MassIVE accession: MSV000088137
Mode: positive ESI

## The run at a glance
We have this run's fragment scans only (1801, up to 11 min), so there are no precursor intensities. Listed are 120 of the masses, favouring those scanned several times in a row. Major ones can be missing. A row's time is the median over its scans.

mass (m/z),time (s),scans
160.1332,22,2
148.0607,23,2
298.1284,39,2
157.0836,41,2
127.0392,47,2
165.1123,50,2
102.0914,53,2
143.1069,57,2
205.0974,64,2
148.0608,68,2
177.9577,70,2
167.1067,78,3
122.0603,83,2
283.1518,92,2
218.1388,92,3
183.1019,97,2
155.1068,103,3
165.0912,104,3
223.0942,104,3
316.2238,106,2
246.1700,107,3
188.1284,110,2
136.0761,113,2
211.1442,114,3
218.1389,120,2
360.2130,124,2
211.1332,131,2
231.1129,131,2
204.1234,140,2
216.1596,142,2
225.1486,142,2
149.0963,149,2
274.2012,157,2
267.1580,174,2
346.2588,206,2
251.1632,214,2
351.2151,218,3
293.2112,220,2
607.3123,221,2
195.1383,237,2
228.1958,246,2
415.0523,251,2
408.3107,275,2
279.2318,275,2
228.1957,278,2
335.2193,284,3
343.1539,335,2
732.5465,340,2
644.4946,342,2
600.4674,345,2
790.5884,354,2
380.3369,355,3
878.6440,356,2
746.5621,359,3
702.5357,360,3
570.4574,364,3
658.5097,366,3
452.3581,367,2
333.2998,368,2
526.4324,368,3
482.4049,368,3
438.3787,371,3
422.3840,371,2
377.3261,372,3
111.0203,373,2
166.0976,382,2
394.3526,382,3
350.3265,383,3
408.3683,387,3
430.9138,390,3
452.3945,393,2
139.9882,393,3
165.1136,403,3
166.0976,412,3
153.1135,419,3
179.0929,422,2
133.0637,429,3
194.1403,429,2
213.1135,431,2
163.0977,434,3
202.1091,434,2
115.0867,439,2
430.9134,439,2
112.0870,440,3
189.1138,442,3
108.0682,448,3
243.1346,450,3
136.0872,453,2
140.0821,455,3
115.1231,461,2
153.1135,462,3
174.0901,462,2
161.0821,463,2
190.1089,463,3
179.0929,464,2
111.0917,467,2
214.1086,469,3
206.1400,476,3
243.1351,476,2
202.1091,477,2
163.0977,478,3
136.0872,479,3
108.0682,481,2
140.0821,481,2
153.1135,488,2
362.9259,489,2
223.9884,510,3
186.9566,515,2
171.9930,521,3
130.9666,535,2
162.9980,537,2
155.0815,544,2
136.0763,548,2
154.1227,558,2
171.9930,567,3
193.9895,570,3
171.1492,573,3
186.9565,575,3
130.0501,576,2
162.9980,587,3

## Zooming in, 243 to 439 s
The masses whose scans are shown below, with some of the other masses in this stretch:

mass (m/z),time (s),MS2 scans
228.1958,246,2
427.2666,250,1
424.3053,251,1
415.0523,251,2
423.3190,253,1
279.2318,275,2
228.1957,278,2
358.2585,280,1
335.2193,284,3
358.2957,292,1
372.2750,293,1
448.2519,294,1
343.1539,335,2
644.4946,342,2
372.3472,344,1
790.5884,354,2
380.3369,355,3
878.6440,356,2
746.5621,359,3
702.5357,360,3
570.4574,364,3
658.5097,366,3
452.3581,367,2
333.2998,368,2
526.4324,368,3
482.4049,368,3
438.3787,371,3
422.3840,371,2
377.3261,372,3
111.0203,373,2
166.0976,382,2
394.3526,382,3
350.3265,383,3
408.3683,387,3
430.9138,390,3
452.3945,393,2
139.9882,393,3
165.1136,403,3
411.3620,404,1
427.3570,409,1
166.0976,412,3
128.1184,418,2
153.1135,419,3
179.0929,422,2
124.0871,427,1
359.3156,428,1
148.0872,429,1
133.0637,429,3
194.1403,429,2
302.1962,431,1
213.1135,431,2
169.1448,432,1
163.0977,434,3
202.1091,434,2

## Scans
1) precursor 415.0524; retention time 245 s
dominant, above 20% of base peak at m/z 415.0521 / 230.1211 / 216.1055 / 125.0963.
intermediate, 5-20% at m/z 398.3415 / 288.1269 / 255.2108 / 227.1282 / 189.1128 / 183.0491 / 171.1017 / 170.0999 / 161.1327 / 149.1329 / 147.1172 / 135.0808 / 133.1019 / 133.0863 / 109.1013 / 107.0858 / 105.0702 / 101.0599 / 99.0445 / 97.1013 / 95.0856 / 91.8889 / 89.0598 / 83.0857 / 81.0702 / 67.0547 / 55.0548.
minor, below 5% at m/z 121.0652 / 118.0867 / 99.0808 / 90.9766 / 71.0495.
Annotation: Small ions: 171.1017 C9H15O3+, 161.1327 C12H17+, 149.1329 C11H17+, 147.1172 C11H15+, 135.0808 C9H11O+, 133.1019 C10H13+, 133.0863 C6H13O3+, 125.0963 C8H13O+, 121.0652 C8H9O+, 118.0867 C5H12NO2+, 109.1013 C8H13+, 107.0858 C8H11+, 105.0702 C8H9+, 101.0599 C5H9O2+, 99.0808 C6H11O+, 99.0445 C5H7O2+, 97.1013 C7H13+, 95.0856 C7H11+, 89.0598 C4H9O2+, 83.0857 C6H11+, 81.0702 C6H9+, 71.0495 C4H7O+, 67.0547 C5H7+, 55.0548 C4H7+. Possible markers: 133.0863 (polyethylene glycol unit), 89.0598 (polyethylene glycol unit). No confident formula. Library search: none.

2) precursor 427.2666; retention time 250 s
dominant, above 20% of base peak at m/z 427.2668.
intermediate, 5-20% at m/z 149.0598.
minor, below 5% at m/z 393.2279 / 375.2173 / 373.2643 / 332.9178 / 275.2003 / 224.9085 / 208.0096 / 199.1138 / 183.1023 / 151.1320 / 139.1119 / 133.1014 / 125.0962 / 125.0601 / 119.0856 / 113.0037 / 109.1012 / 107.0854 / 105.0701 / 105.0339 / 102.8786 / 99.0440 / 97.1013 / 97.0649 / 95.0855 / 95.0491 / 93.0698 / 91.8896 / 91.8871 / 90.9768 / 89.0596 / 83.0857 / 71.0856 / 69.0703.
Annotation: Likely formula C21H40O7 ([M+Na]+, ion C21H40NaO7+). Another ion of the same compound would help confirm this. Confidence 0.87.
Annotated peaks:
427.2668 = C21H40NaO7+ precursor
275.2003 = C18H27O2+
183.1023 = C10H15O3+
149.0598 = C9H9O2+
139.1119 = C9H15O+
133.1014 = C10H13+
125.0962 = C8H13O+
125.0601 = C7H9O2+
119.0856 = C9H11+
109.1012 = C8H13+
107.0854 = C8H11+
105.0701 = C8H9+
105.0339 = C7H5O+
99.0440 = C5H7O2+
97.1013 = C7H13+
97.0649 = C6H9O+
95.0855 = C7H11+
95.0491 = C6H7O+
93.0698 = C7H9+
89.0596 = C4H9O2+
83.0857 = C6H11+
71.0856 = C5H11+
69.0703 = C5H9+

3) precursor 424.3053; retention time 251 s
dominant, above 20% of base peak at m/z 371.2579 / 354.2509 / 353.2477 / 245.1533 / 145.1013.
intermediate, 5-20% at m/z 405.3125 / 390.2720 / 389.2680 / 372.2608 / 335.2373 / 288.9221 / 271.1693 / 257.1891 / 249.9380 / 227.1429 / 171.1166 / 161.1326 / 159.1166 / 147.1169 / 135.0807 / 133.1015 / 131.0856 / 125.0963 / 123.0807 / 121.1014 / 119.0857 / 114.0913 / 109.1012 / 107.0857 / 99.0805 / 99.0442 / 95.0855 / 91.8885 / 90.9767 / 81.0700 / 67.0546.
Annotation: [M+NH4]+ of C24H38O5; best candidate, uncertain: 3-alpha-7-beta-12-keto, CC(CCC(=O)O)C1CCC2C3C(O)CC4CC(O)CCC4(C)C3CC(=O)C12C. Confidence 0.54. Class: Steroids and steroid derivatives.
Annotated peaks:
389.2680 = C24H37O4+
371.2579 = C24H35O3+
353.2477 = C24H33O2+
335.2373 = C24H31O+
227.1429 = C16H19O+
171.1166 = C13H15+
161.1326 = C12H17+
159.1166 = C12H15+
147.1169 = C11H15+
145.1013 = C11H13+
135.0807 = C9H11O+
133.1015 = C10H13+
131.0856 = C10H11+
125.0963 = C8H13O+
123.0807 = C8H11O+
121.1014 = C9H13+
119.0857 = C9H11+
109.1012 = C8H13+
107.0857 = C8H11+
99.0805 = C6H11O+
99.0442 = C5H7O2+
95.0855 = C7H11+
81.0700 = C6H9+
67.0546 = C5H7+
Structure candidates for C24H38O5 [M+NH4]+, most likely first:
3-alpha-7-beta-12-keto, CC(CCC(=O)O)C1CCC2C3C(O)CC4CC(O)CCC4(C)C3CC(=O)C12C (54%)
CC(CCC(=O)O)C1CCC2C3OC(=O)CC4CC(O)CCC4(C)C3CCC12C (5%)
CC(CCC(=O)O)C1CCC2C3CCC4CC(O)CC(=O)C4(C)C3CC(O)C12C (4%)
6beta,12alpha-Dihydroxy-3-oxo-5beta-cholan-24-oic Acid, CC(CCC(=O)O)C1CCC2C3CC(O)C4CC(=O)CCC4(C)C3CC(O)C12C (3%)
none of these (34%)

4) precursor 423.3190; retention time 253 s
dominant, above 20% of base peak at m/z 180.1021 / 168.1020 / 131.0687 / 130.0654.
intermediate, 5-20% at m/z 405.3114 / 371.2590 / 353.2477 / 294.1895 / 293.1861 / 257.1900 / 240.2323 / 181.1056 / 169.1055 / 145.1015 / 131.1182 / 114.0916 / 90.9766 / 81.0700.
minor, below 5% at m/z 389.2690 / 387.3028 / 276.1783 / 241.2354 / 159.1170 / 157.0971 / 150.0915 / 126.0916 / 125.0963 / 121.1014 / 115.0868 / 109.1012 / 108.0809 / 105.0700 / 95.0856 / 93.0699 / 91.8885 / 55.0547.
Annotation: Small ions: 145.1015 C11H13+, 131.1182 C6H15N2O+, 130.0654 C9H8N+, 114.0916 C6H12NO+, 81.0700 C6H9+. Possible markers: 130.0654 (indole methylene). No confident formula. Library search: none.

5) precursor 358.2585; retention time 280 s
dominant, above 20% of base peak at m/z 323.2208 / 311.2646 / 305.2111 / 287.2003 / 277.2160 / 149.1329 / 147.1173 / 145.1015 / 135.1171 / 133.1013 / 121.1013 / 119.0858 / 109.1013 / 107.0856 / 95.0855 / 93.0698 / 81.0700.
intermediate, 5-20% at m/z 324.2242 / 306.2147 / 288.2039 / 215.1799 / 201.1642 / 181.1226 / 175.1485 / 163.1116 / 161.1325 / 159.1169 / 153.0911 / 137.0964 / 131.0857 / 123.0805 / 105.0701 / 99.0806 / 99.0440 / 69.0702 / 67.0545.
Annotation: Likely formula C19H32O5 ([M+NH4]+, ion C19H36NO5+). Confidence 0.95.
Annotated peaks:
323.2208 = C19H31O4+
305.2111 = C19H29O3+
287.2003 = C19H27O2+
277.2160 = C18H29O2+
215.1799 = C16H23+
181.1226 = C11H17O2+
175.1485 = C13H19+
163.1116 = C11H15O+
161.1325 = C12H17+
159.1169 = C12H15+
153.0911 = C9H13O2+
149.1329 = C11H17+
147.1173 = C11H15+
145.1015 = C11H13+
137.0964 = C9H13O+
135.1171 = C10H15+
133.1013 = C10H13+
131.0857 = C10H11+
123.0805 = C8H11O+
121.1013 = C9H13+
119.0858 = C9H11+
109.1013 = C8H13+
107.0856 = C8H11+
105.0701 = C8H9+
99.0806 = C6H11O+
99.0440 = C5H7O2+
95.0855 = C7H11+
93.0698 = C7H9+
81.0700 = C6H9+
69.0702 = C5H9+
67.0545 = C5H7+

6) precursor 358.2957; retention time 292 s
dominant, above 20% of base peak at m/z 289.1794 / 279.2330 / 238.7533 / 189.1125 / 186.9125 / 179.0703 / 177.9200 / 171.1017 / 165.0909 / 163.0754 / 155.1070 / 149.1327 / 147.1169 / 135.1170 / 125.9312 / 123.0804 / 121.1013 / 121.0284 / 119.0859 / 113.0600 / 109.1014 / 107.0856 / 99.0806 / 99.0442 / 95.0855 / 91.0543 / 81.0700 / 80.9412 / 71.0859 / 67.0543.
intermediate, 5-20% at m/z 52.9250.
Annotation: Best ion formula, uncertain: C20H40NO4+. Confidence 0.59.
Annotated peaks:
279.2330 = C18H31O2+
189.1125 = C9H17O4+
171.1017 = C9H15O3+
165.0909 = C10H13O2+
163.0754 = C10H11O2+
155.1070 = C9H15O2+
149.1327 = C11H17+
147.1169 = C11H15+
135.1170 = C10H15+
123.0804 = C8H11O+
121.1013 = C9H13+
121.0284 = C7H5O2+
119.0859 = C9H11+
113.0600 = C6H9O2+
109.1014 = C8H13+
107.0856 = C8H11+
99.0806 = C6H11O+
99.0442 = C5H7O2+
95.0855 = C7H11+
91.0543 = C7H7+
81.0700 = C6H9+
71.0859 = C5H11+
67.0543 = C5H7+

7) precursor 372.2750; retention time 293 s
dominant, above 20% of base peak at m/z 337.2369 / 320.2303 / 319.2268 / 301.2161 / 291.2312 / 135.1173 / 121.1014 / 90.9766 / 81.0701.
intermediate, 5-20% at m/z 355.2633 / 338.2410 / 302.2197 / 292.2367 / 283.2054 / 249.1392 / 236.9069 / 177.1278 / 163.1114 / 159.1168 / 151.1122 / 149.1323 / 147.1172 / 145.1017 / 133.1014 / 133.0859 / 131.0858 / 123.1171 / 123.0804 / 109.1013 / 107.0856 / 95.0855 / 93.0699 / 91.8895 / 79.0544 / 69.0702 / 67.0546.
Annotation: Likely formula C20H34O5 ([M+NH4]+, ion C20H38NO5+). Confidence 0.97.
Annotated peaks:
337.2369 = C20H33O4+
319.2268 = C20H31O3+
301.2161 = C20H29O2+
291.2312 = C19H31O2+
283.2054 = C20H27O+
177.1278 = C12H17O+
163.1114 = C11H15O+
159.1168 = C12H15+
151.1122 = C10H15O+
149.1323 = C11H17+
147.1172 = C11H15+
145.1017 = C11H13+
135.1173 = C10H15+
133.1014 = C10H13+
131.0858 = C10H11+
123.1171 = C9H15+
123.0804 = C8H11O+
121.1014 = C9H13+
109.1013 = C8H13+
107.0856 = C8H11+
95.0855 = C7H11+
93.0699 = C7H9+
81.0701 = C6H9+
79.0544 = C6H7+
69.0702 = C5H9+
67.0546 = C5H7+

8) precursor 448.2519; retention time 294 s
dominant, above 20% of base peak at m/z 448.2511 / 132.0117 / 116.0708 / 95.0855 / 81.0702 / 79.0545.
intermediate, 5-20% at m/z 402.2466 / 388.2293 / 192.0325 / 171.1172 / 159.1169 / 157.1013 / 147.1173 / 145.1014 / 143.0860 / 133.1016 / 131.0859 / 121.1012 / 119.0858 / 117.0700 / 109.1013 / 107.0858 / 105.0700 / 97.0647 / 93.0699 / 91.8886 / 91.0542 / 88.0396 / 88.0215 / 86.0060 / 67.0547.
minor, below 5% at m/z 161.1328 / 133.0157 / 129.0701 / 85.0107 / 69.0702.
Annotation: Level 4: C25H37NO4S | [M+H]+.
Annotated peaks:
448.2511 = C25H38NO4S+ precursor
402.2466 = C24H36NO2S+
388.2293 = C23H34NO2S+
192.0325 = C6H10NO4S+
171.1172 = C13H15+
161.1328 = C12H17+
159.1169 = C12H15+
157.1013 = C12H13+
147.1173 = C11H15+
145.1014 = C11H13+
143.0860 = C11H11+
133.1016 = C10H13+
132.0117 = C4H6NO2S+
131.0859 = C10H11+
129.0701 = C10H9+
121.1012 = C9H13+
119.0858 = C9H11+
117.0700 = C9H9+
116.0708 = C5H10NO2+
109.1013 = C8H13+
107.0858 = C8H11+
105.0700 = C8H9+
97.0647 = C6H9O+
95.0855 = C7H11+
93.0699 = C7H9+
91.0542 = C7H7+
88.0396 = C3H6NO2+
88.0215 = C3H6NS+
86.0060 = C3H4NS+
85.0107 = C4H5S+
81.0702 = C6H9+
79.0545 = C6H7+
69.0702 = C5H9+
67.0547 = C5H7+

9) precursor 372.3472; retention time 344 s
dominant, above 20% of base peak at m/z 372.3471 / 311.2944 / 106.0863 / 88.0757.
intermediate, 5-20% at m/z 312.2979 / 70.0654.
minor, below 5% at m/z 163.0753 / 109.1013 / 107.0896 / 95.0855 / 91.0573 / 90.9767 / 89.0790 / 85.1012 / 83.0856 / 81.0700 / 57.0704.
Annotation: Level 3: related to the [M+H]+ ion of Lauryl diethanolamide, CCCCCCCCCCCC(=O)N(CCO)CCO, with +C6H12 (+84.0939 Da). Likely C22H45NO3, observed as [M+H]+. Probably C6H12 more (longer chain); the site is not known. Treat the relationship as a lead only.
Annotated peaks:
372.3471 = C22H46NO3+ precursor
311.2944 = C20H39O2+
109.1013 = C8H13+
106.0863 = C4H12NO2+
95.0855 = C7H11+
88.0757 = C4H10NO+
85.1012 = C6H13+
83.0856 = C6H11+
81.0700 = C6H9+
70.0654 = C4H8N+
57.0704 = C4H9+

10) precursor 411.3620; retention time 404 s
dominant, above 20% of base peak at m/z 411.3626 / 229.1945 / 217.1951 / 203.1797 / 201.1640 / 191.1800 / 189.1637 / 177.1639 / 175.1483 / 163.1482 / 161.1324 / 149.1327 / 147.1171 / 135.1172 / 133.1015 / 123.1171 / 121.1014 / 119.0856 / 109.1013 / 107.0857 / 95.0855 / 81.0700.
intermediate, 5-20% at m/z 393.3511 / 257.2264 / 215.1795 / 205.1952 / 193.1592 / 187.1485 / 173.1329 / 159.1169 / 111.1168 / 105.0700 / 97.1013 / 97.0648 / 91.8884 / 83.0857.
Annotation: Ion formula C29H47O+; adduct and structure open. Confidence 1.00. Class: Prenol lipids.
Annotated peaks:
411.3626 = C29H47O+ precursor
393.3511 = C29H45+
257.2264 = C19H29+
229.1945 = C17H25+
217.1951 = C16H25+
215.1795 = C16H23+
205.1952 = C15H25+
203.1797 = C15H23+
201.1640 = C15H21+
193.1592 = C13H21O+
191.1800 = C14H23+
189.1637 = C14H21+
187.1485 = C14H19+
177.1639 = C13H21+
175.1483 = C13H19+
173.1329 = C13H17+
163.1482 = C12H19+
161.1324 = C12H17+
159.1169 = C12H15+
149.1327 = C11H17+
147.1171 = C11H15+
135.1172 = C10H15+
133.1015 = C10H13+
123.1171 = C9H15+
121.1014 = C9H13+
119.0856 = C9H11+
111.1168 = C8H15+
109.1013 = C8H13+
107.0857 = C8H11+
105.0700 = C8H9+
97.1013 = C7H13+
97.0648 = C6H9O+
95.0855 = C7H11+
83.0857 = C6H11+
81.0700 = C6H9+

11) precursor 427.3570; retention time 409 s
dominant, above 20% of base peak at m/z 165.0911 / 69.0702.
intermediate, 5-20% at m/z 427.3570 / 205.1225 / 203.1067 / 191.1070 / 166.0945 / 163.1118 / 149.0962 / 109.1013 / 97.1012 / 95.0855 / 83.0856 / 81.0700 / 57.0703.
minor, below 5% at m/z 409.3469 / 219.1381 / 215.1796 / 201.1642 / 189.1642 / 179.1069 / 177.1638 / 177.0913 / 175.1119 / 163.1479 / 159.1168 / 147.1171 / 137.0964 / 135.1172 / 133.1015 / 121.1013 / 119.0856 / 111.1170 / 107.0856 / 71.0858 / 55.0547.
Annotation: Ion formula C29H47O2+; adduct and structure open. Confidence 0.99. Class: Prenol lipids.
Annotated peaks:
427.3570 = C29H47O2+ precursor
205.1225 = C13H17O2+
203.1067 = C13H15O2+
191.1070 = C12H15O2+
177.0913 = C11H13O2+
165.0911 = C10H13O2+
163.1118 = C11H15O+
149.0962 = C10H13O+
109.1013 = C8H13+
97.1012 = C7H13+
95.0855 = C7H11+
83.0856 = C6H11+
81.0700 = C6H9+
69.0702 = C5H9+
57.0703 = C4H9+
55.0547 = C4H7+

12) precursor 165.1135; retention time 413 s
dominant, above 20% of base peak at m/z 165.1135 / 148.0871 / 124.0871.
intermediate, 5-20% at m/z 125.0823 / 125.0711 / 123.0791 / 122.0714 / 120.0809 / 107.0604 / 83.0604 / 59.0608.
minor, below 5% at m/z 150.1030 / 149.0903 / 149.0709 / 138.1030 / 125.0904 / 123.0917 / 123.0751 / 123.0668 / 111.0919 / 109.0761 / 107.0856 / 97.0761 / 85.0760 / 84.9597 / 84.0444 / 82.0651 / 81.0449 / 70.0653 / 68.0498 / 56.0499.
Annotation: Ion formula C8H13N4+; adduct and structure open. Confidence 1.00.
Annotated peaks:
165.1135 = C8H13N4+ precursor
148.0871 = C8H10N3+
125.0823 = C5H9N4+
124.0871 = C6H10N3+
122.0714 = C6H8N3+
107.0604 = C6H7N2+
83.0604 = C4H7N2+
59.0608 = C2H7N2+

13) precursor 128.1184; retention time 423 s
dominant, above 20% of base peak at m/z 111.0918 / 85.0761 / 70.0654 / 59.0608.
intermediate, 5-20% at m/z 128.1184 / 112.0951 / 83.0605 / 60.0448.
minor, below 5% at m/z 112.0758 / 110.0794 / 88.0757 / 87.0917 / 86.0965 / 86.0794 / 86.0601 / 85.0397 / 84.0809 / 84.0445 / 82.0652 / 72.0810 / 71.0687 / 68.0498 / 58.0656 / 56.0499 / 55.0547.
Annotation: Ion formula C6H14N3+; adduct and structure open. Confidence 1.00.
Annotated peaks:
128.1184 = C6H14N3+ precursor
111.0918 = C6H11N2+
85.0761 = C4H9N2+
83.0605 = C4H7N2+
70.0654 = C4H8N+
59.0608 = C2H7N2+
Structure candidates for C6H13N3 [M+H]+, most likely first:
2-(2-methyl-4,5-dihydroimidazol-1-yl)ethanamine, CC1=NCCN1CCN (10%)
none of these (90%)

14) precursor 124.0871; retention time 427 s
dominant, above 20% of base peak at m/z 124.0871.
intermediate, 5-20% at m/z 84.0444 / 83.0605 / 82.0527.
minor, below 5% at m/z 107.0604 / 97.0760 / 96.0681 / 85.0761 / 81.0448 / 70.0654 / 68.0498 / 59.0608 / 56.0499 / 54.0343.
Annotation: Ion formula C6H10N3+; adduct and structure open. Confidence 1.00.
Annotated peaks:
124.0871 = C6H10N3+ precursor
107.0604 = C6H7N2+
97.0760 = C5H9N2+
85.0761 = C4H9N2+
83.0605 = C4H7N2+
81.0448 = C4H5N2+
70.0654 = C4H8N+
68.0498 = C4H6N+
59.0608 = C2H7N2+
56.0499 = C3H6N+
54.0343 = C3H4N+

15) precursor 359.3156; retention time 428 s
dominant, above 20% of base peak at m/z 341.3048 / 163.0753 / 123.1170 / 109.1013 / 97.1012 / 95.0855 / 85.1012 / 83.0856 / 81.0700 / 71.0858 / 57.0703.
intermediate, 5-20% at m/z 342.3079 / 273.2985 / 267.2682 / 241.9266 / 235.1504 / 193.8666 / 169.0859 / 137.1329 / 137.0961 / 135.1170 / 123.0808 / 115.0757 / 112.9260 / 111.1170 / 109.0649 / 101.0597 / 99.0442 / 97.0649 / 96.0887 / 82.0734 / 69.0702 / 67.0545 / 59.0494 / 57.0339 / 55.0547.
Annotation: Tentative: MG 18:0 (C21H42O4, [M+H]+).
Annotated peaks:
341.3048 = C21H41O3+
267.2682 = C18H35O+
137.1329 = C10H17+
135.1170 = C10H15+
123.1170 = C9H15+
111.1170 = C8H15+
109.1013 = C8H13+
97.1012 = C7H13+
95.0855 = C7H11+
85.1012 = C6H13+
83.0856 = C6H11+
81.0700 = C6H9+
71.0858 = C5H11+
69.0702 = C5H9+
67.0545 = C5H7+
57.0703 = C4H9+
57.0339 = C3H5O+
55.0547 = C4H7+

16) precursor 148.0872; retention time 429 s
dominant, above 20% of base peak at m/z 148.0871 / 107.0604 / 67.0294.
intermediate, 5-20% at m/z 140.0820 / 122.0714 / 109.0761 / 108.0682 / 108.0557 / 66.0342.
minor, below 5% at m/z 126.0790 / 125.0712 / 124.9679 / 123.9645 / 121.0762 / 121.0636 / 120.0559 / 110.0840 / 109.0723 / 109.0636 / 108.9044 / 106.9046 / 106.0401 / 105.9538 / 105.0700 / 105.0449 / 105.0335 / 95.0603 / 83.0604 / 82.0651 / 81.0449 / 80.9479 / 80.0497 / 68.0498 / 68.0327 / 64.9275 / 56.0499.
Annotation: Ion formula C8H10N3+; adduct and structure open. Confidence 1.00.
Annotated peaks:
148.0871 = C8H10N3+ precursor
122.0714 = C6H8N3+
109.0761 = C6H9N2+
108.0682 = C6H8N2+•
108.0557 = C5H6N3+
107.0604 = C6H7N2+
106.0401 = C5H4N3+
81.0449 = C4H5N2+
67.0294 = C3H3N2+
66.0342 = C4H4N+

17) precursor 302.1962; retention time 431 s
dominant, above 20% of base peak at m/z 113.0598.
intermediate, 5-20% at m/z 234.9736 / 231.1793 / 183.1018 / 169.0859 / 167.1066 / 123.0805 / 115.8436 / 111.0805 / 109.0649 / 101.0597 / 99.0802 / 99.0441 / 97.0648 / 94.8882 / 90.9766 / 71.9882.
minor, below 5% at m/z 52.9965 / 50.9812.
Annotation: Ion formula C15H28NO5+; adduct and structure open. Confidence 0.96.
Annotated peaks:
183.1018 = C10H15O3+
169.0859 = C9H13O3+
167.1066 = C10H15O2+
123.0805 = C8H11O+
113.0598 = C6H9O2+
111.0805 = C7H11O+
109.0649 = C7H9O+
101.0597 = C5H9O2+
99.0802 = C6H11O+
99.0441 = C5H7O2+
97.0648 = C6H9O+

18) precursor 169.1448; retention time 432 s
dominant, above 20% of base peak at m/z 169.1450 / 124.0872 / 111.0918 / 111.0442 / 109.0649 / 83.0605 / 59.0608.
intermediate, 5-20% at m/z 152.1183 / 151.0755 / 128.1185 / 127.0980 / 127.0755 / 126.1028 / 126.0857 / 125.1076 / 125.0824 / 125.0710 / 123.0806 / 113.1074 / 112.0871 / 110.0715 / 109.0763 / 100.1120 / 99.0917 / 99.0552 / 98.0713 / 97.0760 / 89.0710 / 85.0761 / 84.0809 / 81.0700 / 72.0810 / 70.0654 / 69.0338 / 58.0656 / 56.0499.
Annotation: Likely formula C8H16N4 ([M+H]+, ion C8H17N4+). Confidence 0.82.
Annotated peaks:
169.1450 = C8H17N4+ precursor
152.1183 = C8H14N3+
128.1185 = C6H14N3+
127.0980 = C5H11N4+
126.1028 = C6H12N3+
125.1076 = C7H13N2+
125.0824 = C5H9N4+
124.0872 = C6H10N3+
113.1074 = C6H13N2+
112.0871 = C5H10N3+
111.0918 = C6H11N2+
110.0715 = C5H8N3+
109.0763 = C6H9N2+
100.1120 = C6H14N+
99.0917 = C5H11N2+
98.0713 = C4H8N3+
97.0760 = C5H9N2+
85.0761 = C4H9N2+
84.0809 = C5H10N+
83.0605 = C4H7N2+
81.0700 = C6H9+
72.0810 = C4H10N+
70.0654 = C4H8N+
59.0608 = C2H7N2+
58.0656 = C3H8N+
56.0499 = C3H6N+

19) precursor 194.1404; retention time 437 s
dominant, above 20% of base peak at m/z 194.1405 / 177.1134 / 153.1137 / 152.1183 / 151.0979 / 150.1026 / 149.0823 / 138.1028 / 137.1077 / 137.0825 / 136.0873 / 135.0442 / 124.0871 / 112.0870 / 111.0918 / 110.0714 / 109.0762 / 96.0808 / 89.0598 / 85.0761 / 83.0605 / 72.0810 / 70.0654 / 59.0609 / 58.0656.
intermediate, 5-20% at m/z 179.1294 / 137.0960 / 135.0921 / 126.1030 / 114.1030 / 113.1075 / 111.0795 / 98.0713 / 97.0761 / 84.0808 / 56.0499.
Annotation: Ion formula C9H16N5+; adduct and structure open. Confidence 0.99.
Annotated peaks:
194.1405 = C9H16N5+ precursor
153.1137 = C7H13N4+
152.1183 = C8H14N3+
151.0979 = C7H11N4+
150.1026 = C8H12N3+
149.0823 = C7H9N4+
138.1028 = C7H12N3+
137.1077 = C8H13N2+
137.0825 = C6H9N4+
136.0873 = C7H10N3+
135.0921 = C8H11N2+
126.1030 = C6H12N3+
124.0871 = C6H10N3+
114.1030 = C5H12N3+
113.1075 = C6H13N2+
112.0870 = C5H10N3+
111.0918 = C6H11N2+
110.0714 = C5H8N3+
109.0762 = C6H9N2+
98.0713 = C4H8N3+
97.0761 = C5H9N2+
96.0808 = C6H10N+
85.0761 = C4H9N2+
84.0808 = C5H10N+
83.0605 = C4H7N2+
72.0810 = C4H10N+
70.0654 = C4H8N+
59.0609 = C2H7N2+
58.0656 = C3H8N+
56.0499 = C3H6N+

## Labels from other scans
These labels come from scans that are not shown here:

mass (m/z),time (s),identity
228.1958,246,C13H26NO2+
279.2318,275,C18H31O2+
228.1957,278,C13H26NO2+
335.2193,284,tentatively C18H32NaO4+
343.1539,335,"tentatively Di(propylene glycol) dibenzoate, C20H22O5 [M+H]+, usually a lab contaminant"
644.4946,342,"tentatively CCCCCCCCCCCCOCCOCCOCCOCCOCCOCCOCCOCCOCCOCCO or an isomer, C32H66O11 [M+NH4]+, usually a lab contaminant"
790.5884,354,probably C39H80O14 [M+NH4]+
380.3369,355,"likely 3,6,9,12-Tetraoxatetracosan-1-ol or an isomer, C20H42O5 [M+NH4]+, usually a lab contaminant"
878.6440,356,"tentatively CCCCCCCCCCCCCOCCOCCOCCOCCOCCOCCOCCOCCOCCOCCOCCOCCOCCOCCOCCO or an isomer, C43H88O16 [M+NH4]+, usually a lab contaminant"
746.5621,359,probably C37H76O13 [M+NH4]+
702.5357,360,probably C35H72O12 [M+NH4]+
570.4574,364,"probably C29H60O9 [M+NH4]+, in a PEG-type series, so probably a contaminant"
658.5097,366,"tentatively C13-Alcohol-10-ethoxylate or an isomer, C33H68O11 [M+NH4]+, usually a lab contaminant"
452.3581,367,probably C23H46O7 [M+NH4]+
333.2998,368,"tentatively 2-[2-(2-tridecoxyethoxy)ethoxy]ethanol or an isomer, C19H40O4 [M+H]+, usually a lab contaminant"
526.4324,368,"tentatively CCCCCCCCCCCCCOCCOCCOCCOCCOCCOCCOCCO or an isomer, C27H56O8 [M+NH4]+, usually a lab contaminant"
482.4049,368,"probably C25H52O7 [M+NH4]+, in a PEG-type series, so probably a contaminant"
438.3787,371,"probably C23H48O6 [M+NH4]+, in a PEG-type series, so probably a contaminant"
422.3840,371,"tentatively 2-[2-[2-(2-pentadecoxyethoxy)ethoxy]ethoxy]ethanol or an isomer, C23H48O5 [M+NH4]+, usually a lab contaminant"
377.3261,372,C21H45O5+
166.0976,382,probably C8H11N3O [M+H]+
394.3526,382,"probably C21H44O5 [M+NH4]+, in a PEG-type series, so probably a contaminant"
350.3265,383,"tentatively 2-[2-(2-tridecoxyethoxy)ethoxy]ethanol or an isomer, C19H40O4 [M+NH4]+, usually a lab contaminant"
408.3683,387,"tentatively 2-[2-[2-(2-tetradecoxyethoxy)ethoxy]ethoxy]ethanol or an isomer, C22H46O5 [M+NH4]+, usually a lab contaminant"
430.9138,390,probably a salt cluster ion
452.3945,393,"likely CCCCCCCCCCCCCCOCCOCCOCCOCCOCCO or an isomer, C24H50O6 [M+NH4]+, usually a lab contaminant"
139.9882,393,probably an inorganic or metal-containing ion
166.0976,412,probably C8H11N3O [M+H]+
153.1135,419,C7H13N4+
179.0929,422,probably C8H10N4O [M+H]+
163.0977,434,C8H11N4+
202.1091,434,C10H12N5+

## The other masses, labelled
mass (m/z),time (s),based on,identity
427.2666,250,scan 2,probably C21H40O7 [M+Na]+
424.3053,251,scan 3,"tentatively 3-alpha-7-beta-12-keto, C24H38O5 [M+NH4]+"
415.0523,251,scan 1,no label
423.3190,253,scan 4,no label
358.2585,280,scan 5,probably C19H32O5 [M+NH4]+
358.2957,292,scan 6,tentatively C20H40NO4+
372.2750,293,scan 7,probably C20H34O5 [M+NH4]+
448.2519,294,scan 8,probably C25H37NO4S [M+H]+
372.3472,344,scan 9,probably C22H45NO3 [M+H]+
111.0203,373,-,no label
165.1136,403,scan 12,C8H13N4+
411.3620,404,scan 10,C29H47O+
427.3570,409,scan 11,C29H47O2+
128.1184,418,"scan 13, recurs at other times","C6H14N3+ (perhaps background, or a peak's tail)"
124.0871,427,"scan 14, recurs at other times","C6H10N3+ (perhaps background, or a peak's tail)"
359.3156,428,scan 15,"tentatively MG 18:0 or an isomer, C21H42O4 [M+H]+"
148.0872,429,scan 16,C8H10N3+
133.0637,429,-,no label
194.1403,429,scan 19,C9H16N5+
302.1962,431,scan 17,C15H28NO5+
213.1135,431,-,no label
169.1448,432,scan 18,probably C8H16N4 [M+H]+